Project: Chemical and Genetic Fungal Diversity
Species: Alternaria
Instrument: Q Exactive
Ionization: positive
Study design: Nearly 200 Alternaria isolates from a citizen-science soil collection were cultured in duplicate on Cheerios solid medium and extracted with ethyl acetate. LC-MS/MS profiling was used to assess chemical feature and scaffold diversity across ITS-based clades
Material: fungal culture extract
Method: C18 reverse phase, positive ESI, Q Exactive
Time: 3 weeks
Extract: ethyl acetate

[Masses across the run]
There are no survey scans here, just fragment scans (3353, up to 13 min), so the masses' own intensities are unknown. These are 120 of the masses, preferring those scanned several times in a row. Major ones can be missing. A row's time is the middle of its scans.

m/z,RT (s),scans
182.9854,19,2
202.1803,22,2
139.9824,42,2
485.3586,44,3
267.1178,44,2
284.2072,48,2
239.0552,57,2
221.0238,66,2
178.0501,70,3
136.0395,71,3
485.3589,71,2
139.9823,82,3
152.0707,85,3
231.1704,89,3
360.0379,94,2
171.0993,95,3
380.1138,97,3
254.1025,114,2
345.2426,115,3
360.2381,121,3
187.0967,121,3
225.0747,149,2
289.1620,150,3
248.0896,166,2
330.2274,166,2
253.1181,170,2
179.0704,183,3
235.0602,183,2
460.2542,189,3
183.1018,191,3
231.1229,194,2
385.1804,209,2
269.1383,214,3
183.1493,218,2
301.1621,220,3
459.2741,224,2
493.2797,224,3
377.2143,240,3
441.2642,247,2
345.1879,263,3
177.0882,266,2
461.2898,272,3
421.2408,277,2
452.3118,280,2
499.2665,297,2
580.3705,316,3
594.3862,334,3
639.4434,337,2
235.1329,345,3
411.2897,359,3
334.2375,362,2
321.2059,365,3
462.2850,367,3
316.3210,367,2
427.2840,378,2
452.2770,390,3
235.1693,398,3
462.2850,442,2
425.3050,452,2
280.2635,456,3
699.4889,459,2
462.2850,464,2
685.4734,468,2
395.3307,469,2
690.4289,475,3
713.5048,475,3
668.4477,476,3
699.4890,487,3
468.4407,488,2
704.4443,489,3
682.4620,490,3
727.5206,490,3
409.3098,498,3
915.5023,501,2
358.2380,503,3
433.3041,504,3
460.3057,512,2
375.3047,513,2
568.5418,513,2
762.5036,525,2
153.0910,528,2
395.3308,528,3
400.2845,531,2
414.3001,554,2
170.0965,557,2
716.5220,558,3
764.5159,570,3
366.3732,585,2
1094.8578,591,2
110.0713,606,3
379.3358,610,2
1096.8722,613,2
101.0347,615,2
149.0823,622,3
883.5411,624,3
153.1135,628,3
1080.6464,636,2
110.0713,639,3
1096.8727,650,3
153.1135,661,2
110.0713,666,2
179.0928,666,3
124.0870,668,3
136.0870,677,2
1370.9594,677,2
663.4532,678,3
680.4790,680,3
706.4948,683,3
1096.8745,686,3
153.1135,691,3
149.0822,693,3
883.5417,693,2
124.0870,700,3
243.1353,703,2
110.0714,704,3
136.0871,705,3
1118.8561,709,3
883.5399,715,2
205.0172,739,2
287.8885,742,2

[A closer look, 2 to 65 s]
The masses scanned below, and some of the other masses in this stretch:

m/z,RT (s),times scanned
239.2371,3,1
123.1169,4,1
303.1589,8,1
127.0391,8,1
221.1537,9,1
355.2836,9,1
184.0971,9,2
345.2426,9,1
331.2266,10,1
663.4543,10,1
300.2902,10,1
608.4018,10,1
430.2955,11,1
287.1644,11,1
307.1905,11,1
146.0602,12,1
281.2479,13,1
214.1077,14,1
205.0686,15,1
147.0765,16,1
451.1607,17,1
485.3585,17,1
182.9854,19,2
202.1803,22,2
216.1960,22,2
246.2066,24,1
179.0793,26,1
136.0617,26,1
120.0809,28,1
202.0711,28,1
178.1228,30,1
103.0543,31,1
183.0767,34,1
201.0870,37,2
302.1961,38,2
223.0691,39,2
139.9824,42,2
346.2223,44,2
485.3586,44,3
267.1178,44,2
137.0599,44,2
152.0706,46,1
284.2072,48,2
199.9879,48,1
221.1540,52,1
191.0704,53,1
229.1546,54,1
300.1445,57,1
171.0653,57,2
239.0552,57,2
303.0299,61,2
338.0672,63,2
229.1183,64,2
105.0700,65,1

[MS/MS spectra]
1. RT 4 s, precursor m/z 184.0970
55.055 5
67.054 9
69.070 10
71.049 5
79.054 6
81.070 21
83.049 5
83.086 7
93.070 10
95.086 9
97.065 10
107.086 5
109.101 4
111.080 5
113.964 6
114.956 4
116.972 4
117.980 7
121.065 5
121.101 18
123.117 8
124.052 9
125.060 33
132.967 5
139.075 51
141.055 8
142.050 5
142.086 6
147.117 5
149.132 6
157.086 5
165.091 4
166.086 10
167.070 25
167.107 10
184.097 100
Ion formula C9H14NO3+; adduct and structure open.
Annotated peaks: 184.097: precursor; 167.070: C9H11O3+; 166.086: C9H12NO2+; 157.086: C8H13O3+; 141.055: C7H9O3+; 139.075: C8H11O2+; 125.060: C7H9O2+; 124.052: C7H8O2+•; 121.065: C8H9O+; 111.080: C7H11O+; 109.101: C8H13+; 107.086: C8H11+; 97.065: C6H9O+; 95.086: C7H11+; 93.070: C7H9+; 83.086: C6H11+; 83.049: C5H7O+; 81.070: C6H9+; 79.054: C6H7+; 71.049: C4H7O+; 69.070: C5H9+; 67.054: C5H7+; 55.055: C4H7+

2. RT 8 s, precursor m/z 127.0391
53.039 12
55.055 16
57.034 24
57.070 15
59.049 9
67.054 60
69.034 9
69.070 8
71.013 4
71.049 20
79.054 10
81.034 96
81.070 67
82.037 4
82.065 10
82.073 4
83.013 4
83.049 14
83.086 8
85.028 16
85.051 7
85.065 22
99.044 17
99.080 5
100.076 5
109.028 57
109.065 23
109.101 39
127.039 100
Ion formula C6H7O3+; adduct and structure open.
Annotated peaks: 127.039: precursor; 109.028: C6H5O2+; 99.044: C5H7O2+; 85.028: C4H5O2+; 83.049: C5H7O+; 83.013: C4H3O2+; 81.034: C5H5O+; 71.049: C4H7O+; 71.013: C3H3O2+; 69.034: C4H5O+; 57.034: C3H5O+; 55.055: C4H7+; 53.039: C4H5+

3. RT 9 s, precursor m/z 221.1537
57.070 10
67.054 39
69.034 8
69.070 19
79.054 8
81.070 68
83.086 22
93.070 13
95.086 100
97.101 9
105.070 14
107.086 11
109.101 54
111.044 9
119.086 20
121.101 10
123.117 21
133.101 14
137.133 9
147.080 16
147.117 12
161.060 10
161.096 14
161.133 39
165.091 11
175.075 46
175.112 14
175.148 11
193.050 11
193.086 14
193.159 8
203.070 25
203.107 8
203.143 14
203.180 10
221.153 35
Ion formula C14H21O2+; adduct and structure open.
Annotated peaks: 221.153: precursor; 203.143: C14H19O+; 193.159: C13H21O+; 175.148: C13H19+; 175.112: C12H15O+; 165.091: C10H13O2+; 161.133: C12H17+; 161.096: C11H13O+; 147.117: C11H15+; 147.080: C10H11O+; 137.133: C10H17+; 133.101: C10H13+; 123.117: C9H15+; 121.101: C9H13+; 119.086: C9H11+; 111.044: C6H7O2+; 109.101: C8H13+; 107.086: C8H11+; 105.070: C8H9+; 97.101: C7H13+; 95.086: C7H11+; 93.070: C7H9+; 83.086: C6H11+; 81.070: C6H9+; 79.054: C6H7+; 69.070: C5H9+; 69.034: C4H5O+; 67.054: C5H7+; 57.070: C4H9+

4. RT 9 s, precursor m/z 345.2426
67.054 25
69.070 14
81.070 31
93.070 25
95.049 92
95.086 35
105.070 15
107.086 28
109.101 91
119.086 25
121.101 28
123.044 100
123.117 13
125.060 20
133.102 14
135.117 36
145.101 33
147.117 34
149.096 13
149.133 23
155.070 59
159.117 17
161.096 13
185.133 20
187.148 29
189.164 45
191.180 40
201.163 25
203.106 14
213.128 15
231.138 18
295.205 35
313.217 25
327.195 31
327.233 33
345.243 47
Ion formula C22H33O3+; adduct and structure open. Likely class: Prenol lipids.
Annotated peaks: 345.243: precursor; 327.233: C22H31O2+; 313.217: C21H29O2+; 295.205: C21H27O+; 231.138: C15H19O2+; 213.128: C15H17O+; 203.106: C13H15O2+; 201.163: C15H21+; 191.180: C14H23+; 189.164: C14H21+; 187.148: C14H19+; 185.133: C14H17+; 161.096: C11H13O+; 159.117: C12H15+; 155.070: C8H11O3+; 149.133: C11H17+; 149.096: C10H13O+; 147.117: C11H15+; 145.101: C11H13+; 135.117: C10H15+; 133.102: C10H13+; 125.060: C7H9O2+; 123.117: C9H15+; 123.044: C7H7O2+; 121.101: C9H13+; 119.086: C9H11+; 109.101: C8H13+; 107.086: C8H11+; 105.070: C8H9+; 95.086: C7H11+; 95.049: C6H7O+; 93.070: C7H9+; 81.070: C6H9+; 69.070: C5H9+; 67.054: C5H7+

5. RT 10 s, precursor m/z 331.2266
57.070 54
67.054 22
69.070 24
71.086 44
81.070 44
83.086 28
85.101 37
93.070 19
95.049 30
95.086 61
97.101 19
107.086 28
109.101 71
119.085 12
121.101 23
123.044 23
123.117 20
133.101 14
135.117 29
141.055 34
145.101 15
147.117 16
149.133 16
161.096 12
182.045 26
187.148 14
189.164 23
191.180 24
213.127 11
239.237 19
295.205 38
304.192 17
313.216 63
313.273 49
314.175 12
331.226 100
Ion formula C21H31O3+; adduct and structure open. Likely class: Prenol lipids.
Annotated peaks: 331.226: precursor; 313.216: C21H29O2+; 295.205: C21H27O+; 213.127: C15H17O+; 191.180: C14H23+; 189.164: C14H21+; 187.148: C14H19+; 161.096: C11H13O+; 149.133: C11H17+; 147.117: C11H15+; 145.101: C11H13+; 141.055: C7H9O3+; 135.117: C10H15+; 133.101: C10H13+; 123.117: C9H15+; 123.044: C7H7O2+; 121.101: C9H13+; 119.085: C9H11+; 109.101: C8H13+; 107.086: C8H11+; 97.101: C7H13+; 95.086: C7H11+; 95.049: C6H7O+; 93.070: C7H9+; 85.101: C6H13+; 83.086: C6H11+; 81.070: C6H9+; 71.086: C5H11+; 69.070: C5H9+; 67.054: C5H7+; 57.070: C4H9+

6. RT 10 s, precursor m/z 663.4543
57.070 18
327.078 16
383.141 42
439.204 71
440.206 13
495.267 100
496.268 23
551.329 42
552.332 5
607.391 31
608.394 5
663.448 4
C42H63O4P, seen as [M+H]+. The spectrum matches Tris(2,4-di-tert-butylphenyl)phosphate, CC(C)(C)c1ccc(OP(=O)(Oc2ccc(C(C)(C)C)cc2C(C)(C)C)Oc2ccc(C(C)(C)C)cc2C(C)(C)C)c(C(C)(C)C)c1 (MSI level 2). (Organic acids and derivatives > Organic phosphoric acids and derivatives).
Annotated peaks: 663.448: precursor; 607.391: C38H56O4P+; 551.329: C34H48O4P+; 495.267: C30H40O4P+; 439.204: C26H32O4P+; 383.141: C22H24O4P+; 327.078: C18H16O4P+

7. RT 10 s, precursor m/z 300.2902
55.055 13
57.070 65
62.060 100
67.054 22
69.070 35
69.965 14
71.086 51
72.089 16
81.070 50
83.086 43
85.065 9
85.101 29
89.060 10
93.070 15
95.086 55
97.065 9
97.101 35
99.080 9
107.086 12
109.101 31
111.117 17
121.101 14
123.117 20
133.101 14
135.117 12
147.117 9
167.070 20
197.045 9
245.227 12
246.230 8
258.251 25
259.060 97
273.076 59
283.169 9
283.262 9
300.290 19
Level 3: NAE 16:0 | C18H37NO2 | [M+H]+. The spectrum gives chain length, not branching or attachment site.
Annotated peaks: 300.290: precursor; 283.262: C18H35O2+; 147.117: C11H15+; 135.117: C10H15+; 133.101: C10H13+; 123.117: C9H15+; 121.101: C9H13+; 111.117: C8H15+; 109.101: C8H13+; 107.086: C8H11+; 99.080: C6H11O+; 97.101: C7H13+; 97.065: C6H9O+; 95.086: C7H11+; 93.070: C7H9+; 85.101: C6H13+; 85.065: C5H9O+; 83.086: C6H11+; 81.070: C6H9+; 71.086: C5H11+; 69.070: C5H9+; 67.054: C5H7+; 62.060: C2H8NO+; 57.070: C4H9+; 55.055: C4H7+

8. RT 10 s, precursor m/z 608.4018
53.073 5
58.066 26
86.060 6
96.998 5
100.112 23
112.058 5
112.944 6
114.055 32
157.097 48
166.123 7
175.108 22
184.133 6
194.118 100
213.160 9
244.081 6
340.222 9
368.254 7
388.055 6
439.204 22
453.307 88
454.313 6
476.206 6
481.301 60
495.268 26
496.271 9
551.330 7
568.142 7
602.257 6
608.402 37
Likely formula C31H53N5O7 ([M+H]+, ion C31H54N5O7+). Likely class: Peptidomimetics.
Possible structures for C31H53N5O7 [M+H]+ (probability): CCC(C)C1NC(=O)C2CCCN2C(=O)C(C(C)CC)OC(=O)CCNC(=O)C(C)N(C)C(=O)C(C(C)CC)N(C)C1=O (0.07); CCC(C)C1N=C(O)C2CCCN2C(=O)C(CC(C)C)OC(=O)CCN=C(O)C(C)N(C)C(=O)C(C(C)CC)N(C)C1=O (0.06); other (0.87)
Annotated peaks: 608.402: precursor; 495.268: C23H37N5O7+•; 481.301: C24H41N4O6+; 453.307: C23H41N4O5+; 368.254: C19H34N3O4+; 340.222: C17H30N3O4+; 244.081: C10H14NO6+; 213.160: C11H21N2O2+; 194.118: C11H16NO2+; 184.133: C10H18NO2+; 175.108: C7H15N2O3+; 166.123: C10H16NO+; 157.097: C7H13N2O2+; 114.055: C5H8NO2+; 100.112: C6H14N+; 86.060: C4H8NO+; 58.066: C3H8N+

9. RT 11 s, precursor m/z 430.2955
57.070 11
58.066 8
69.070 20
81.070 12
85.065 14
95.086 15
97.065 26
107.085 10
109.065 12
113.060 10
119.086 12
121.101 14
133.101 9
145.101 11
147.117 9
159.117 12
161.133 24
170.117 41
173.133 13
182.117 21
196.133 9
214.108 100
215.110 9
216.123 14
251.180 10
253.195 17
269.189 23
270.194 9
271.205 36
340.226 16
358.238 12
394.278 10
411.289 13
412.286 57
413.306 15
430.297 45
C26H39NO4, [M+H]+: CC1CC(C)CC2C=CC(C3(C)OC3C)C(C(=O)c3c(O)c(C(C)CC)n(C)c3O)C12 or an isomer (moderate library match).
Annotated peaks: 430.297: precursor; 412.286: C26H38NO3+; 358.238: C22H32NO3+; 214.108: C10H16NO4+; 196.133: C11H18NO2+; 182.117: C10H16NO2+; 170.117: C9H16NO2+; 161.133: C12H17+; 159.117: C12H15+; 147.117: C11H15+; 145.101: C11H13+; 121.101: C9H13+; 119.086: C9H11+; 107.085: C8H11+; 97.065: C6H9O+; 95.086: C7H11+; 81.070: C6H9+; 69.070: C5H9+; 57.070: C4H9+

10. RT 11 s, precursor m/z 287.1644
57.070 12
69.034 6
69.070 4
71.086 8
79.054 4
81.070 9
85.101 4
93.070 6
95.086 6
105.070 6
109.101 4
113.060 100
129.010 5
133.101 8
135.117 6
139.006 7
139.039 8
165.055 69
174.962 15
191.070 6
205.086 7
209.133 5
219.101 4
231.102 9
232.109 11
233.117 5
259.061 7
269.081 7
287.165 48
Ion formula C18H23O3+; adduct and structure open.
Possible structures (probability): COc1cc(C2C(C)C=CC3CC=CCC32)oc(=O)c1C as [M+H]+ (in silico) (0.07); prosolanapyrone II, CC=CC=CCCCCC=Cc1cc(OC)c(CO)c(=O)o1 as [M+H-H2O]+ (0.05); other (0.88)
Annotated peaks: 287.165: precursor; 233.117: C14H17O3+; 232.109: C14H16O3+•; 231.102: C14H15O3+; 219.101: C13H15O3+; 209.133: C16H17+; 205.086: C12H13O3+; 191.070: C11H11O3+; 165.055: C9H9O3+; 139.039: C7H7O3+; 135.117: C10H15+; 133.101: C10H13+; 113.060: C6H9O2+; 109.101: C8H13+; 105.070: C8H9+; 95.086: C7H11+; 93.070: C7H9+; 85.101: C6H13+; 81.070: C6H9+; 79.054: C6H7+; 71.086: C5H11+; 69.070: C5H9+; 69.034: C4H5O+; 57.070: C4H9+

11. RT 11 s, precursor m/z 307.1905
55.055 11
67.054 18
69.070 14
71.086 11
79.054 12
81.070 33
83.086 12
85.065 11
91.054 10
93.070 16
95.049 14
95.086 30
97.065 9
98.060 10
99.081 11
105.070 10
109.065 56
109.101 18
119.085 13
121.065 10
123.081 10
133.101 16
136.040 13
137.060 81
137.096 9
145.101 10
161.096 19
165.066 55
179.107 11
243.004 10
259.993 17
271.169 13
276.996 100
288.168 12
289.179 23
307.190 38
Best ion formula, uncertain: C18H27O4+.
Annotated peaks: 307.190: precursor; 289.179: C18H25O3+; 271.169: C18H23O2+; 179.107: C11H15O2+; 161.096: C11H13O+; 145.101: C11H13+; 137.096: C9H13O+; 137.060: C8H9O2+; 133.101: C10H13+; 123.081: C8H11O+; 121.065: C8H9O+; 119.085: C9H11+; 109.101: C8H13+; 109.065: C7H9O+; 105.070: C8H9+; 99.081: C6H11O+; 97.065: C6H9O+; 95.086: C7H11+; 95.049: C6H7O+; 93.070: C7H9+; 91.054: C7H7+; 85.065: C5H9O+; 83.086: C6H11+; 81.070: C6H9+; 79.054: C6H7+; 71.086: C5H11+; 69.070: C5H9+; 67.054: C5H7+; 55.055: C4H7+

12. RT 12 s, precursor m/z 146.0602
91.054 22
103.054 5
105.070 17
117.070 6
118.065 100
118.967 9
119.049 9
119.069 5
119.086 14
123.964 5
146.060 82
Ion formula C9H8NO+; adduct and structure open.
Annotated peaks: 146.060: precursor; 119.049: C8H7O+; 118.065: C8H8N+; 103.054: C8H7+; 91.054: C7H7+

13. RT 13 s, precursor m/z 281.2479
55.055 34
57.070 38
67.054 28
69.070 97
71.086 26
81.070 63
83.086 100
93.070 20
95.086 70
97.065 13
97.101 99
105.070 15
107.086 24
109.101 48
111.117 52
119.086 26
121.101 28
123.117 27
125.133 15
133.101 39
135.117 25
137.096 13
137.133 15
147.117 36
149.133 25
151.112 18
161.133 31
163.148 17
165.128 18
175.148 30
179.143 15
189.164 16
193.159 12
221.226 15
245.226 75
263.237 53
Ion formula C18H33O2+; adduct and structure open. Likely class: Fatty Acyls.
Annotated peaks: 263.237: C18H31O+; 245.226: C18H29+; 221.226: C16H29+; 193.159: C13H21O+; 179.143: C12H19O+; 165.128: C11H17O+; 163.148: C12H19+; 151.112: C10H15O+; 149.133: C11H17+; 147.117: C11H15+; 137.133: C10H17+; 137.096: C9H13O+; 135.117: C10H15+; 133.101: C10H13+; 125.133: C9H17+; 123.117: C9H15+; 121.101: C9H13+; 119.086: C9H11+; 111.117: C8H15+; 109.101: C8H13+; 107.086: C8H11+; 105.070: C8H9+; 97.101: C7H13+; 97.065: C6H9O+; 95.086: C7H11+; 93.070: C7H9+; 83.086: C6H11+; 81.070: C6H9+; 71.086: C5H11+; 69.070: C5H9+; 67.054: C5H7+; 57.070: C4H9+; 55.055: C4H7+

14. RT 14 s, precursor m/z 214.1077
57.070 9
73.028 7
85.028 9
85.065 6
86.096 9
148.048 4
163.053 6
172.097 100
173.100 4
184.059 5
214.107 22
Ion formula C10H16NO4+; adduct and structure open. Possibly formed in the source.
Annotated peaks: 214.107: precursor; 172.097: C8H14NO3+; 86.096: C5H12N+; 85.065: C5H9O+; 85.028: C4H5O2+; 73.028: C3H5O2+; 57.070: C4H9+

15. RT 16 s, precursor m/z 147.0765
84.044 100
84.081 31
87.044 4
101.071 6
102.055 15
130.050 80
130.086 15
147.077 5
[M+H]+ of Glutamine (C5H10N2O3); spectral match. C(=O)(O)C(N)CCC(=N)O. Belongs to Organic acids and derivatives / Carboxylic acids and derivatives.
Annotated peaks: 147.077: precursor; 130.050: C5H8NO3+; 102.055: C4H8NO2+; 101.071: C4H9N2O+; 84.044: C4H6NO+

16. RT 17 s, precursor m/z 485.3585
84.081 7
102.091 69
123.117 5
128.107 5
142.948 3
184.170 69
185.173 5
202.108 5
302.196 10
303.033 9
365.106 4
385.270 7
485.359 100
Likely formula C26H48N2O6 ([M+H]+, ion C26H49N2O6+).
Possible structures for C26H48N2O6 [M+H]+ (probability): CC1(C)CC(OC(=O)CCC(=O)OC2CC(C)(C)N(CCO)C(C)(C)C2)CC(C)(C)N1CCO (0.31); CC1(C)CC(O)CC(C)(C)N1CCOC(=O)CCC(=O)OCCN1C(C)(C)CC(O)CC1(C)C (in silico) (0.05); CCON1C(C)(C)CC(OC(=O)CCC(=O)OC2CC(C)(C)N(OCC)C(C)(C)C2)CC1(C)C (0.04); CC(O)N1C(C)(C)CC(OC(=O)CCC(=O)OC2CC(C)(C)N(C(C)O)C(C)(C)C2)CC1(C)C (0.03); other (0.57)
Annotated peaks: 485.359: precursor; 385.270: C20H37N2O5+; 302.196: C15H28NO5+; 202.108: C9H16NO4+; 184.170: C11H22NO+; 128.107: C7H14NO+; 123.117: C9H15+; 102.091: C5H12NO+; 84.081: C5H10N+

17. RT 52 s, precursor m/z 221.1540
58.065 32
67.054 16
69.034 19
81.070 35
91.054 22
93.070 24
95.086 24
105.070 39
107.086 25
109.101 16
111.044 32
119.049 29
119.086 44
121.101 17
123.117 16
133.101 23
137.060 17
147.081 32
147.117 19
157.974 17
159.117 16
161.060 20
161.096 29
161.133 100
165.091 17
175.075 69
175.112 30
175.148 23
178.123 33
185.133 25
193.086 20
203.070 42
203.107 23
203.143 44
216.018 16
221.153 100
Best ion formula, uncertain: C14H21O2+. This spectrum alone may not be enough to confirm it.
Annotated peaks: 221.153: precursor; 203.143: C14H19O+; 185.133: C14H17+; 175.148: C13H19+; 175.112: C12H15O+; 165.091: C10H13O2+; 161.133: C12H17+; 161.096: C11H13O+; 159.117: C12H15+; 147.117: C11H15+; 147.081: C10H11O+; 137.060: C8H9O2+; 133.101: C10H13+; 123.117: C9H15+; 121.101: C9H13+; 119.086: C9H11+; 119.049: C8H7O+; 111.044: C6H7O2+; 109.101: C8H13+; 107.086: C8H11+; 105.070: C8H9+; 95.086: C7H11+; 93.070: C7H9+; 91.054: C7H7+; 81.070: C6H9+; 69.034: C4H5O+; 67.054: C5H7+

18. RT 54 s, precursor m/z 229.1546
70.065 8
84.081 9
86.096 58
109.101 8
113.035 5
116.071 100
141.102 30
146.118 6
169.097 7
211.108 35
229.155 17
Likely formula C11H20N2O3 ([M+H]+, ion C11H21N2O3+). Likely class: Carboxylic acids and derivatives.
Annotated peaks: 229.155: precursor; 169.097: C8H13N2O2+; 146.118: C7H16NO2+; 141.102: C7H13N2O+; 116.071: C5H10NO2+; 113.035: C4H5N2O2+; 109.101: C8H13+; 86.096: C5H12N+; 84.081: C5H10N+; 70.065: C4H8N+

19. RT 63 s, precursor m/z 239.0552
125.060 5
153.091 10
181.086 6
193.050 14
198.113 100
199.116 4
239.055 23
Ion formula C11H11O6+; adduct and structure open. A better scan would help confirm this. Much of the strong signal is not assigned to this ion.

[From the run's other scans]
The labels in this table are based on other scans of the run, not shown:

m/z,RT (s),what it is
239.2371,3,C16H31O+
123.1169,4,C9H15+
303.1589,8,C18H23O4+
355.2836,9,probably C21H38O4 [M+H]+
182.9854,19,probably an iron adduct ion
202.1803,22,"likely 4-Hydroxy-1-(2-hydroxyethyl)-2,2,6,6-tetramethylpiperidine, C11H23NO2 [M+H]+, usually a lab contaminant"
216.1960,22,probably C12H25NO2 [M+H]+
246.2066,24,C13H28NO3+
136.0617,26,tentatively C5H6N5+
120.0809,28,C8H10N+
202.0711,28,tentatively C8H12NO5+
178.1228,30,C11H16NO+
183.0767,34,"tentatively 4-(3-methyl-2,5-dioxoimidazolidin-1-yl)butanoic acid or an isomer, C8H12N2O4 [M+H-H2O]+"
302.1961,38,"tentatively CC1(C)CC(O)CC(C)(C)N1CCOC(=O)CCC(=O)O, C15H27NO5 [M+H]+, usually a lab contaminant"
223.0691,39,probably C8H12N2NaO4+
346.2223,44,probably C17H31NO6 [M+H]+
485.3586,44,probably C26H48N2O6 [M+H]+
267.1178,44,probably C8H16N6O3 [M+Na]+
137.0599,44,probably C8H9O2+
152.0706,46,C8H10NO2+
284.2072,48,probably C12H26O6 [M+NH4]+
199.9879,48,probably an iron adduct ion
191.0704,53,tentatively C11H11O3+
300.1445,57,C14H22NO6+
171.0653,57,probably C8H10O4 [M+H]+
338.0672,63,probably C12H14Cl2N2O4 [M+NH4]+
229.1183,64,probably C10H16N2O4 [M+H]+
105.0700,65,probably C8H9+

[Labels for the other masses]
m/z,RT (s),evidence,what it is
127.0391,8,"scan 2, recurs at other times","C6H7O3+ (perhaps background, or a peak's tail)"
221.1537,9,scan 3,C14H21O2+
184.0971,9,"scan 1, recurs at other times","C9H14NO3+ (perhaps background, or a peak's tail)"
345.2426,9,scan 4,C22H33O3+
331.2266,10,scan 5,C21H31O3+
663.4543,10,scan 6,"putatively Tris(2,4-di-tert-butylphenyl)phosphate, C42H63O4P [M+H]+, usually a lab contaminant"
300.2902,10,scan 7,"NAE 16:0, C18H37NO2 [M+H]+"
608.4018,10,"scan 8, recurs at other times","probably C31H53N5O7 [M+H]+ (perhaps background, or a peak's tail)"
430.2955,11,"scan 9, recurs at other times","tentatively CCC(C)c1c(O)c(C(=O)C2C3C(C)CC(C)CC3C=CC2C2(C)OC2C)c(O)n1C or an isomer, C26H39NO4 [M+H]+ (perhaps background, or a peak's tail)"
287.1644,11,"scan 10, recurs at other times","C18H23O3+ (perhaps background, or a peak's tail)"
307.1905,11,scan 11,tentatively C18H27O4+
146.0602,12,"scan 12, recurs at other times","C9H8NO+ (perhaps background, or a peak's tail)"
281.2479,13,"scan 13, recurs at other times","C18H33O2+ (perhaps background, or a peak's tail)"
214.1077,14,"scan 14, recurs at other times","C10H16NO4+ (perhaps background, or a peak's tail)"
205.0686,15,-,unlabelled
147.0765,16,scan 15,"putatively Glutamine, C5H10N2O3 [M+H]+"
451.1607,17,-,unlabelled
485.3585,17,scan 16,probably C26H48N2O6 [M+H]+
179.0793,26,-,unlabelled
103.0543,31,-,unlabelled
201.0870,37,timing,probably [M+H]+ of the molecule that gives 183.0767 (C8H12N2O4)
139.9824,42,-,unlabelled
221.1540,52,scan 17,tentatively C14H21O2+
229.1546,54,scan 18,probably C11H20N2O3 [M+H]+
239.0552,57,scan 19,probably C11H11O6+ (the spectrum may be mixed)
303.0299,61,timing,probably [M+H-H2O]+ of the molecule that gives 338.0672 (C12H14Cl2N2O4)

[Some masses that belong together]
- At 34 s, 2 masses probably come from one molecule, tentatively 4-(3-methyl-2,5-dioxoimidazolidin-1-yl)butanoic acid or an isomer (C8H12N2O4): 183.0767 [M+H-H2O]+ and 201.0870 [M+H]+.
- At 63 s, 2 masses probably come from one molecule, C12H14Cl2N2O4: 338.0672 [M+NH4]+ and 303.0299 [M+H-H2O]+.